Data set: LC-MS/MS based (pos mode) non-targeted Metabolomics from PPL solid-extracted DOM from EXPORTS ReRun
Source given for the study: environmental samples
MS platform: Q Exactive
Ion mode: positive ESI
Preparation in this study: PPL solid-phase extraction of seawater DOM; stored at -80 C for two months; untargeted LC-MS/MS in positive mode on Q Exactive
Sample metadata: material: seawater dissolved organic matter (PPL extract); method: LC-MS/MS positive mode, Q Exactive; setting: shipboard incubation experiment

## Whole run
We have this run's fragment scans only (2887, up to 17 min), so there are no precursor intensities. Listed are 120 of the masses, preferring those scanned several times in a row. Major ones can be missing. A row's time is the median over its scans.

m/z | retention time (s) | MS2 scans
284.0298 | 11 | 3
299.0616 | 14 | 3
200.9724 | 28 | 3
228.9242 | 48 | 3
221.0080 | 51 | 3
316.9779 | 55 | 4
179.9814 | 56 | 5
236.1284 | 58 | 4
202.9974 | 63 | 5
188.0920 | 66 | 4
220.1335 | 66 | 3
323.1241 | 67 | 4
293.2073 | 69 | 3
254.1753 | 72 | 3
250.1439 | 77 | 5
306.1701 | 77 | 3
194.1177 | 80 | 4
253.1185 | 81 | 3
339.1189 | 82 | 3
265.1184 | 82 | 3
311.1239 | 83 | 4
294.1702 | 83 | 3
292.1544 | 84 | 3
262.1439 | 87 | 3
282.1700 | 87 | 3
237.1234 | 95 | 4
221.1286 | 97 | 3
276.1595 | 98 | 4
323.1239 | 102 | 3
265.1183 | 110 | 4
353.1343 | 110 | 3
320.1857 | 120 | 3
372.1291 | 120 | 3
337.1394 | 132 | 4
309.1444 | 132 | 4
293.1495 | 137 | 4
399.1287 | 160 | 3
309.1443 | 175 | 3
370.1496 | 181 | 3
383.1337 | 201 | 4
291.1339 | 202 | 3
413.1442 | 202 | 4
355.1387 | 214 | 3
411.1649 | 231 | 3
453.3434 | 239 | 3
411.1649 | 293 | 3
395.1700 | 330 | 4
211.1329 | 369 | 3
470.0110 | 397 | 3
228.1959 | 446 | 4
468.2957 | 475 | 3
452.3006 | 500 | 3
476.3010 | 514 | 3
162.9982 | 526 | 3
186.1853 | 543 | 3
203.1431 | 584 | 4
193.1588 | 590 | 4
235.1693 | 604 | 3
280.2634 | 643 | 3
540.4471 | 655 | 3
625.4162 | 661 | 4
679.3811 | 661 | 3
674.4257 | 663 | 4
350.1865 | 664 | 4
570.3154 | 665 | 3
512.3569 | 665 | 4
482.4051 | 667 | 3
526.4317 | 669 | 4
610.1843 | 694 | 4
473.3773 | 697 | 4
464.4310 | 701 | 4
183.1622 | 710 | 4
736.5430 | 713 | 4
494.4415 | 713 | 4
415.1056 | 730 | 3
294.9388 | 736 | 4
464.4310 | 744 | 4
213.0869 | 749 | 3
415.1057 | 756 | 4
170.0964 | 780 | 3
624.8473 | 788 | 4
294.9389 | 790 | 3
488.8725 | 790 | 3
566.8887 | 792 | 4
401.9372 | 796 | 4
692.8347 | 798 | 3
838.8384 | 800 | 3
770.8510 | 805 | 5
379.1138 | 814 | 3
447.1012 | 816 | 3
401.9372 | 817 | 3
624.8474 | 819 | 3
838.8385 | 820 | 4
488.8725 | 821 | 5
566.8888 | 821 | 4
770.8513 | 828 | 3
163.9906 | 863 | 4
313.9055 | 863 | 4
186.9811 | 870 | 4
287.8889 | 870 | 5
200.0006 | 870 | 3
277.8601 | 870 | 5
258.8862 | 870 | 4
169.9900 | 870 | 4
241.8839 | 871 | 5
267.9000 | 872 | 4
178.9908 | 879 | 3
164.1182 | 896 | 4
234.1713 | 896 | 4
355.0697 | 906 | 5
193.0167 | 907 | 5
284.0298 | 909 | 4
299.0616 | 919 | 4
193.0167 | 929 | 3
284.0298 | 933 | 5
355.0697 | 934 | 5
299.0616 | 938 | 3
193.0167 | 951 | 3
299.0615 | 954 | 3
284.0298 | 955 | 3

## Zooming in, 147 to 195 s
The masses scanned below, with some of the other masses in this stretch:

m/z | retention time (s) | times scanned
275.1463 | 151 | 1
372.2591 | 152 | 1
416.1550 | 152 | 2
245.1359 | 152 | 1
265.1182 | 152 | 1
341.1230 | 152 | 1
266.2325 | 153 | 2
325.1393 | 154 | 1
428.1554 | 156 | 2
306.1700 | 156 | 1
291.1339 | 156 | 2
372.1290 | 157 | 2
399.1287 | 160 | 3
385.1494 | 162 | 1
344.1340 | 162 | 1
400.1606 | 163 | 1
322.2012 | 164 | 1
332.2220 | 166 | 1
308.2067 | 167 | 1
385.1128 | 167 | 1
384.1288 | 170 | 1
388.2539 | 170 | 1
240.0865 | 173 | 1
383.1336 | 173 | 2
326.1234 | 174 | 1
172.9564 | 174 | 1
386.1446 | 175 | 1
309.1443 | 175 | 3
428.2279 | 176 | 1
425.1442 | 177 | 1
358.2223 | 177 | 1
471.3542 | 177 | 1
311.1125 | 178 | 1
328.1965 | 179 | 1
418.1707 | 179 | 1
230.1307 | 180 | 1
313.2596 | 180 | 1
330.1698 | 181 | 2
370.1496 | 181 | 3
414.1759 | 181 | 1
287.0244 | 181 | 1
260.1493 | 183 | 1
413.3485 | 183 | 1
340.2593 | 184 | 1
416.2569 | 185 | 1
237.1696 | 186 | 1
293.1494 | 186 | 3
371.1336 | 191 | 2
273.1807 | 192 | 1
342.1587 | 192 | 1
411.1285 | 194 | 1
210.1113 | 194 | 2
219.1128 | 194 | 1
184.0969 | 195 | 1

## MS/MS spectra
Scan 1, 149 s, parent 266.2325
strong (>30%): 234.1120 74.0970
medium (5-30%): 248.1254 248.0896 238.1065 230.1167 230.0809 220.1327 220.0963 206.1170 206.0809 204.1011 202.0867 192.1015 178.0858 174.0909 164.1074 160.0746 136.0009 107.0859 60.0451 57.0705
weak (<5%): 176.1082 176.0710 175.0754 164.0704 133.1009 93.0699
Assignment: Ion formula probably C13H32NO4+. The call may need more than this one scan.

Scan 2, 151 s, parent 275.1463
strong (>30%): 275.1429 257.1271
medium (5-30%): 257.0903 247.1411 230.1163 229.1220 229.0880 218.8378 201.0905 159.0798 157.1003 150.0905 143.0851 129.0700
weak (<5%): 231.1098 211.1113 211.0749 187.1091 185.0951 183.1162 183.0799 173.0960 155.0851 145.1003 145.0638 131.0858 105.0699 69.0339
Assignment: Likely calcium adduct ion: CaC11H27N2OS+. (p = 0.52)

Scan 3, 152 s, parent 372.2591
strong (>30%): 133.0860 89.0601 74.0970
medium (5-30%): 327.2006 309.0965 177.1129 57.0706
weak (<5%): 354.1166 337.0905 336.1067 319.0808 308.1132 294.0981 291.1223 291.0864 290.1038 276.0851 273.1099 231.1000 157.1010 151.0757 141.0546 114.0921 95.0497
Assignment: Ion formula probably C16H38NO8+. (p = 0.64).
Peaks: m/z 57.0706 C4H9+; m/z 89.0601 C4H9O2+; m/z 133.0860 C6H13O3+; m/z 157.1010 C12H13+; m/z 177.1129 C8H17O4+

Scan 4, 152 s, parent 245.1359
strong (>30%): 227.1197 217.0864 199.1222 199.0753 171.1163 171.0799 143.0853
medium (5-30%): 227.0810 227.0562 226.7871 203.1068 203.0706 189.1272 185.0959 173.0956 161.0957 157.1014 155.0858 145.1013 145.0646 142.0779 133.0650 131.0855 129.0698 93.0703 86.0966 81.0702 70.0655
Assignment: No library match. No confident formula. By mass alone: 157.1014 C12H13+, 155.0858 C12H11+, 145.1013 C11H13+, 131.0855 C10H11+, 129.0698 C10H9+, 93.0703 C7H9+, 86.0966 C5H12N+, 81.0702 C6H9+, 70.0655 C4H8N+.

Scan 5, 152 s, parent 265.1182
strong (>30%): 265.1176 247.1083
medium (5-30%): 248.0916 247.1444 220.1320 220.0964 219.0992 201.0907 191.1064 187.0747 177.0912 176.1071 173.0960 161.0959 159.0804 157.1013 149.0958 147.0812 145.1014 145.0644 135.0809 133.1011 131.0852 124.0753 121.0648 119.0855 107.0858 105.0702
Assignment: Ion formula probably C13H17N2O4+. (p = 0.83).
Peaks: m/z 105.0702 C8H9+; m/z 107.0858 C8H11+; m/z 119.0855 C9H11+; m/z 121.0648 C8H9O+; m/z 124.0753 C7H10NO+; m/z 131.0852 C10H11+; m/z 133.1011 C10H13+; m/z 135.0809 C9H11O+; m/z 145.0644 C10H9O+; m/z 145.1014 C11H13+; m/z 147.0812 C10H11O+; m/z 149.0958 C10H13O+; m/z 157.1013 C12H13+; m/z 159.0804 C11H11O+; m/z 161.0959 C11H13O+; m/z 173.0960 C12H13O+ loss of CH4N2O3; m/z 176.1071 C11H14NO+ loss of C2H3NO3; m/z 177.0912 C11H13O2+ loss of C2H4N2O2; m/z 191.1064 C12H15O2+ loss of CH2N2O2; m/z 220.0964 C12H14NO3+ loss of CH3NO; m/z 247.1083 C13H15N2O3+ loss of H2O; m/z 248.0916 C13H14NO4+ loss of NH3; m/z 265.1176 C13H17N2O4+ (precursor)

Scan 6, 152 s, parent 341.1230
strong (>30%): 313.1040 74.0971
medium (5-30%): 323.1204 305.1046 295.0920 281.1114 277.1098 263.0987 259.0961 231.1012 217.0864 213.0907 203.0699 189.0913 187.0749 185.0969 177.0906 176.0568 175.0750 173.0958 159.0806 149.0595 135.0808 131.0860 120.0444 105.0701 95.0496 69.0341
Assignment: Ion formula probably C16H21O8+. A better scan would help confirm this.

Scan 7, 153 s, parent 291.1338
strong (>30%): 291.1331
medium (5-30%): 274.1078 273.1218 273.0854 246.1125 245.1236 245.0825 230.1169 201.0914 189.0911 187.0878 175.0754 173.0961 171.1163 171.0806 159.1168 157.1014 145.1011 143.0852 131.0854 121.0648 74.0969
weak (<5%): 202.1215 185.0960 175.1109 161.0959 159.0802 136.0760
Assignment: Ion formula probably C15H19N2O4+. A better scan would help confirm this. (p = 0.79).
Peaks: m/z 74.0969 C4H12N+; m/z 121.0648 C8H9O+; m/z 131.0854 C10H11+; m/z 136.0760 C8H10NO+; m/z 143.0852 C11H11+; m/z 145.1011 C11H13+; m/z 157.1014 C12H13+; m/z 159.0802 C11H11O+; m/z 159.1168 C12H15+; m/z 161.0959 C11H13O+; m/z 171.0806 C12H11O+; m/z 171.1163 C13H15+; m/z 173.0961 C12H13O+; m/z 175.0754 C11H11O2+; m/z 185.0960 C13H13O+; m/z 187.0878 C11H11N2O+; m/z 189.0911 C12H13O2+; m/z 201.0914 C13H13O2+ loss of C2H6N2O2; m/z 246.1125 C14H16NO3+ loss of CH3NO; m/z 274.1078 C15H16NO4+ loss of NH3; m/z 291.1331 C15H19N2O4+ (precursor)

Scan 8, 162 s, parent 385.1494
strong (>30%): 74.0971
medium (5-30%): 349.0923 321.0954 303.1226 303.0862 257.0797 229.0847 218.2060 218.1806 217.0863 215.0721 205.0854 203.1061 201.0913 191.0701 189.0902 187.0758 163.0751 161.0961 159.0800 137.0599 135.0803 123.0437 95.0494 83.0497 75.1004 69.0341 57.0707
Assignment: Ion formula probably C18H25O9+. Much of the strong signal is not assigned to this ion.

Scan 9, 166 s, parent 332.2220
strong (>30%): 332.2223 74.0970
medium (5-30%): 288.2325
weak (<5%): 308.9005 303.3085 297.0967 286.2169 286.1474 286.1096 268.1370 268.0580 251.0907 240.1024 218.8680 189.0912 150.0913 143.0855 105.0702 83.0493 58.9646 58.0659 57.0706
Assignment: Composition C20H30NO3+; not identified further. (p = 0.98).
Peaks: m/z 57.0706 C4H9+; m/z 58.0659 C3H8N+; m/z 74.0970 C4H12N+; m/z 83.0493 C5H7O+; m/z 105.0702 C8H9+; m/z 143.0855 C11H11+; m/z 150.0913 C9H12NO+; m/z 189.0912 C12H13O2+; m/z 286.2169 C19H28NO+ loss of CH2O2; m/z 288.2325 C19H30NO+ loss of CO2; m/z 332.2223 C20H30NO3+ (precursor)

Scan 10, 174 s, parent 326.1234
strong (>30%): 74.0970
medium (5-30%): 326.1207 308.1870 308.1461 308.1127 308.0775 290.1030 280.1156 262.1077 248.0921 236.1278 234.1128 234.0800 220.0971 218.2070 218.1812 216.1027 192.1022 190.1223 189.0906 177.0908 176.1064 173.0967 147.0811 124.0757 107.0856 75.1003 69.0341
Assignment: Ion C15H20NO7+, likely [M+H]+ of C15H19NO7; structure open. (p = 0.77).
Peaks: m/z 69.0341 C4H5O+; m/z 74.0970 C4H12N+; m/z 107.0856 C8H11+; m/z 124.0757 C7H10NO+; m/z 147.0811 C10H11O+; m/z 173.0967 C12H13O+; m/z 177.0908 C11H13O2+; m/z 189.0906 C12H13O2+; m/z 190.1223 C12H16NO+; m/z 192.1022 C11H14NO2+; m/z 216.1027 C13H14NO2+; m/z 220.0971 C12H14NO3+; m/z 234.1128 C13H16NO3+ loss of C2H4O4; m/z 236.1278 C13H18NO3+ loss of C2H2O4; m/z 248.0921 C13H14NO4+ loss of C2H6O3; m/z 262.1077 C14H16NO4+ loss of CH2O2 + H2O; m/z 290.1030 C15H16NO5+ loss of 2 H2O; m/z 326.1207 C15H20NO7+ (precursor)

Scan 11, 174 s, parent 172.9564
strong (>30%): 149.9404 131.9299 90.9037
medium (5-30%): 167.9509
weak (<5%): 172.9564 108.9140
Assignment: Likely inorganic or metal-containing ion. (p = 0.80)

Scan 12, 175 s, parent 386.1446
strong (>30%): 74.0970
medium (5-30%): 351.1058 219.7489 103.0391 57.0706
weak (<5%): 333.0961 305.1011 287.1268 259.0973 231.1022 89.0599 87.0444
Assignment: Ion formula probably C17H24NO9+. A better scan would help confirm this. (p = 0.83).
Peaks: m/z 57.0706 C4H9+; m/z 103.0391 C4H7O3+; m/z 259.0973 C15H15O4+

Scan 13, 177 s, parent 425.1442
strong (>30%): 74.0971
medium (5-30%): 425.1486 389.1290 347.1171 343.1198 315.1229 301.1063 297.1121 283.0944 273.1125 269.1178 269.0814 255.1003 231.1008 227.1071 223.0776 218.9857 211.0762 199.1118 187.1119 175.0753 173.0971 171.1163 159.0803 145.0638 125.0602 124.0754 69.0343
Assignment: Ion formula probably C20H25O10+. A better scan would help confirm this.

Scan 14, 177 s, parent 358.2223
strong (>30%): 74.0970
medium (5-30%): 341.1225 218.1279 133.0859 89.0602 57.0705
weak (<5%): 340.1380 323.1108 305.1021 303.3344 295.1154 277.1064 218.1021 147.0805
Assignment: Ion formula probably C18H32NO6+. (p = 0.61).
Peaks: m/z 57.0705 C4H9+; m/z 74.0970 C4H12N+; m/z 89.0602 C4H9O2+; m/z 133.0859 C6H13O3+; m/z 218.1021 C9H16NO5+

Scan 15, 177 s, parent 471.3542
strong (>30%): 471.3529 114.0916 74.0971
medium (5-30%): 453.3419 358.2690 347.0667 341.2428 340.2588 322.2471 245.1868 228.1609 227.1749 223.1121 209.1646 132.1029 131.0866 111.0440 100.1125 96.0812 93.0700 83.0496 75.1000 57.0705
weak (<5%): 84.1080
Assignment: [M+H]+ of C24H46N4O5; best candidate, uncertain: NCCCCCC(=O)NCCCCCC(=O)NCCCCCC(=O)NCCCCCC(=O)O. (p = 0.52).
Peaks: m/z 57.0705 C4H9+; m/z 74.0971 C4H12N+; m/z 83.0496 C5H7O+; m/z 93.0700 C7H9+; m/z 96.0812 C6H10N+; m/z 100.1125 C6H14N+; m/z 111.0440 C6H7O2+; m/z 114.0916 C6H12NO+; m/z 131.0866 C10H11+; m/z 132.1029 C6H14NO2+; m/z 209.1646 C12H21N2O+; m/z 223.1121 C16H15O+; m/z 228.1609 C12H22NO3+; m/z 245.1868 C12H25N2O3+; m/z 471.3529 C24H47N4O5+ (precursor)
Ranked candidates for C24H46N4O5 [M+H]+: NCCCCCC(=O)NCCCCCC(=O)NCCCCCC(=O)NCCCCCC(=O)O (0.52); not listed (0.48)

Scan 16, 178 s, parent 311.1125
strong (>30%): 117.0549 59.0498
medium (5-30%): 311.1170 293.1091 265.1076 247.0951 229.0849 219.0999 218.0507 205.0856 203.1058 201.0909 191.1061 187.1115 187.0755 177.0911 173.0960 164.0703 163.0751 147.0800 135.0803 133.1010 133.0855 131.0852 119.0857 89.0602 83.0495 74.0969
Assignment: Ion C15H19O7+, likely [M+H]+ of C15H18O7; structure open. (p = 0.81).
Peaks: m/z 59.0498 C3H7O+; m/z 83.0495 C5H7O+; m/z 89.0602 C4H9O2+; m/z 117.0549 C5H9O3+; m/z 119.0857 C9H11+; m/z 131.0852 C10H11+; m/z 133.0855 C6H13O3+; m/z 133.1010 C10H13+; m/z 135.0803 C9H11O+; m/z 147.0800 C10H11O+; m/z 163.0751 C10H11O2+; m/z 173.0960 C12H13O+; m/z 177.0911 C11H13O2+; m/z 187.0755 C12H11O2+; m/z 187.1115 C13H15O+; m/z 201.0909 C13H13O2+; m/z 205.0856 C12H13O3+; m/z 265.1076 C14H17O5+ loss of CH2O2; m/z 311.1170 C15H19O7+ (precursor)

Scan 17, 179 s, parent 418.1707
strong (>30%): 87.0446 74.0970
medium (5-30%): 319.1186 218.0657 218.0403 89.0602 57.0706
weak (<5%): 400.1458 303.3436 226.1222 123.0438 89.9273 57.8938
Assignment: Ion formula probably C18H28NO10+. This ion alone may not settle the call. (p = 0.67).
Peaks: m/z 57.0706 C4H9+; m/z 74.0970 C4H12N+; m/z 87.0446 C4H7O2+; m/z 89.0602 C4H9O2+; m/z 218.0657 C8H12NO6+; m/z 319.1186 C17H19O6+

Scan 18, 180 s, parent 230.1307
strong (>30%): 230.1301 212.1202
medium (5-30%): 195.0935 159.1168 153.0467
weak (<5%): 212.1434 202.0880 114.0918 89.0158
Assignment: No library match. Ranked ion formulas (unconfirmed): C12H21ClNO+, score 0.27. Precursor loses H2O to 212.1202, H2O + NH3 to 195.0935. By mass alone: 159.1168 C12H15+.

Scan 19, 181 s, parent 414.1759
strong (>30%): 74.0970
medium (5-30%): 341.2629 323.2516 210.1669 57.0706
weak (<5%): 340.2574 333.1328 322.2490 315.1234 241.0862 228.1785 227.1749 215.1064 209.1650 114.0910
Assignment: Ion formula probably C19H28NO9+. (p = 0.51).
Peaks: m/z 57.0706 C4H9+; m/z 74.0970 C4H12N+

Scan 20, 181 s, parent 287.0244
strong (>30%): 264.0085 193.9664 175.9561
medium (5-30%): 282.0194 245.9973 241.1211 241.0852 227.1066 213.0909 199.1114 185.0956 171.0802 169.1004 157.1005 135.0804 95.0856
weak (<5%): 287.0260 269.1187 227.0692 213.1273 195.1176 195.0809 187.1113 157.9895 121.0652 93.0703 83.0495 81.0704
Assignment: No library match. No confident formula.

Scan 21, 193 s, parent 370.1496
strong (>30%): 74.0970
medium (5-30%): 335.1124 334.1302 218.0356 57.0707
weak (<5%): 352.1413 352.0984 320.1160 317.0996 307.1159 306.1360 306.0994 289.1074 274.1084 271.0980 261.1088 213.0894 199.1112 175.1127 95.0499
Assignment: Ion formula probably C17H24NO8+. (p = 0.81).
Peaks: m/z 57.0707 C4H9+; m/z 74.0970 C4H12N+; m/z 289.1074 C16H17O5+; m/z 334.1302 C17H20NO6+ loss of 2 H2O; m/z 335.1124 C17H19O7+ loss of H2O + NH3

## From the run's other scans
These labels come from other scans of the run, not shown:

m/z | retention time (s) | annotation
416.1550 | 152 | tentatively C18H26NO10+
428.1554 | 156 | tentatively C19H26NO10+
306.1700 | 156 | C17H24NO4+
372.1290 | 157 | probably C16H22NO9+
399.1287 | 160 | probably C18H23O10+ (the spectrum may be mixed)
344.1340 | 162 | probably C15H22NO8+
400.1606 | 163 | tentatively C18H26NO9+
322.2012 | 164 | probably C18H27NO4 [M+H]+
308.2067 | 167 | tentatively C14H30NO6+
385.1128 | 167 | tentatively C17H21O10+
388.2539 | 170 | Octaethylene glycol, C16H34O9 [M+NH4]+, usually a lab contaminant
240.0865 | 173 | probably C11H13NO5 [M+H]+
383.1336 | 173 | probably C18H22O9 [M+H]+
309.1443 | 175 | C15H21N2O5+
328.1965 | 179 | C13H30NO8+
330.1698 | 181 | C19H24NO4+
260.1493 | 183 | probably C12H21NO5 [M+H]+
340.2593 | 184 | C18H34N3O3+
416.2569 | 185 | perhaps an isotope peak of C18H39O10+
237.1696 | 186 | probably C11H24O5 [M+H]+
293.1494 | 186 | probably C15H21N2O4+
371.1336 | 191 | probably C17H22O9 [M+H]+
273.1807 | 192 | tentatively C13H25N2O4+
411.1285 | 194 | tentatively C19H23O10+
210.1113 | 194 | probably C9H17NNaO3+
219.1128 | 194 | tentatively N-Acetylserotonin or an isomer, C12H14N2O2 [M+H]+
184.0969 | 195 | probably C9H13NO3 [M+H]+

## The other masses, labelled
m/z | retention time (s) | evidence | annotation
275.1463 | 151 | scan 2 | probably a calcium adduct ion
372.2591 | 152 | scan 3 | tentatively C16H38NO8+, in a PEG-type series, so probably a contaminant
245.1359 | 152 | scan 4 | no label
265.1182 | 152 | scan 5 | tentatively C13H17N2O4+
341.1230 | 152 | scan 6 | tentatively C16H21O8+
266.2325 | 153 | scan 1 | tentatively C13H32NO4+
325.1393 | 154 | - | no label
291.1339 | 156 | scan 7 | tentatively C15H19N2O4+
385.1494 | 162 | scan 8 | tentatively C18H25O9+ (the spectrum may be mixed)
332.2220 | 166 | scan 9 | C20H30NO3+
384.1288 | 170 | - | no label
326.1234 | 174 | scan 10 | probably C15H19NO7 [M+H]+
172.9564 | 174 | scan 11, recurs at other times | probably an inorganic or metal-containing ion (perhaps background, or a peak's tail)
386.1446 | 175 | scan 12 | tentatively C17H24NO9+
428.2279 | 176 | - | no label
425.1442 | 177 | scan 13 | tentatively C20H25O10+
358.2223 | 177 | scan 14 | tentatively C18H32NO6+
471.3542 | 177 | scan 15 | tentatively NCCCCCC(=O)NCCCCCC(=O)NCCCCCC(=O)NCCCCCC(=O)O, C24H46N4O5 [M+H]+, usually a lab contaminant
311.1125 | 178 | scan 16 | probably C15H18O7 [M+H]+
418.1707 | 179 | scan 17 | tentatively C18H28NO10+
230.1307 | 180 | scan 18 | no label
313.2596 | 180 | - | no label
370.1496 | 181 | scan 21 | tentatively C17H24NO8+
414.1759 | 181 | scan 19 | tentatively C19H28NO9+
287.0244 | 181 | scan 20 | no label
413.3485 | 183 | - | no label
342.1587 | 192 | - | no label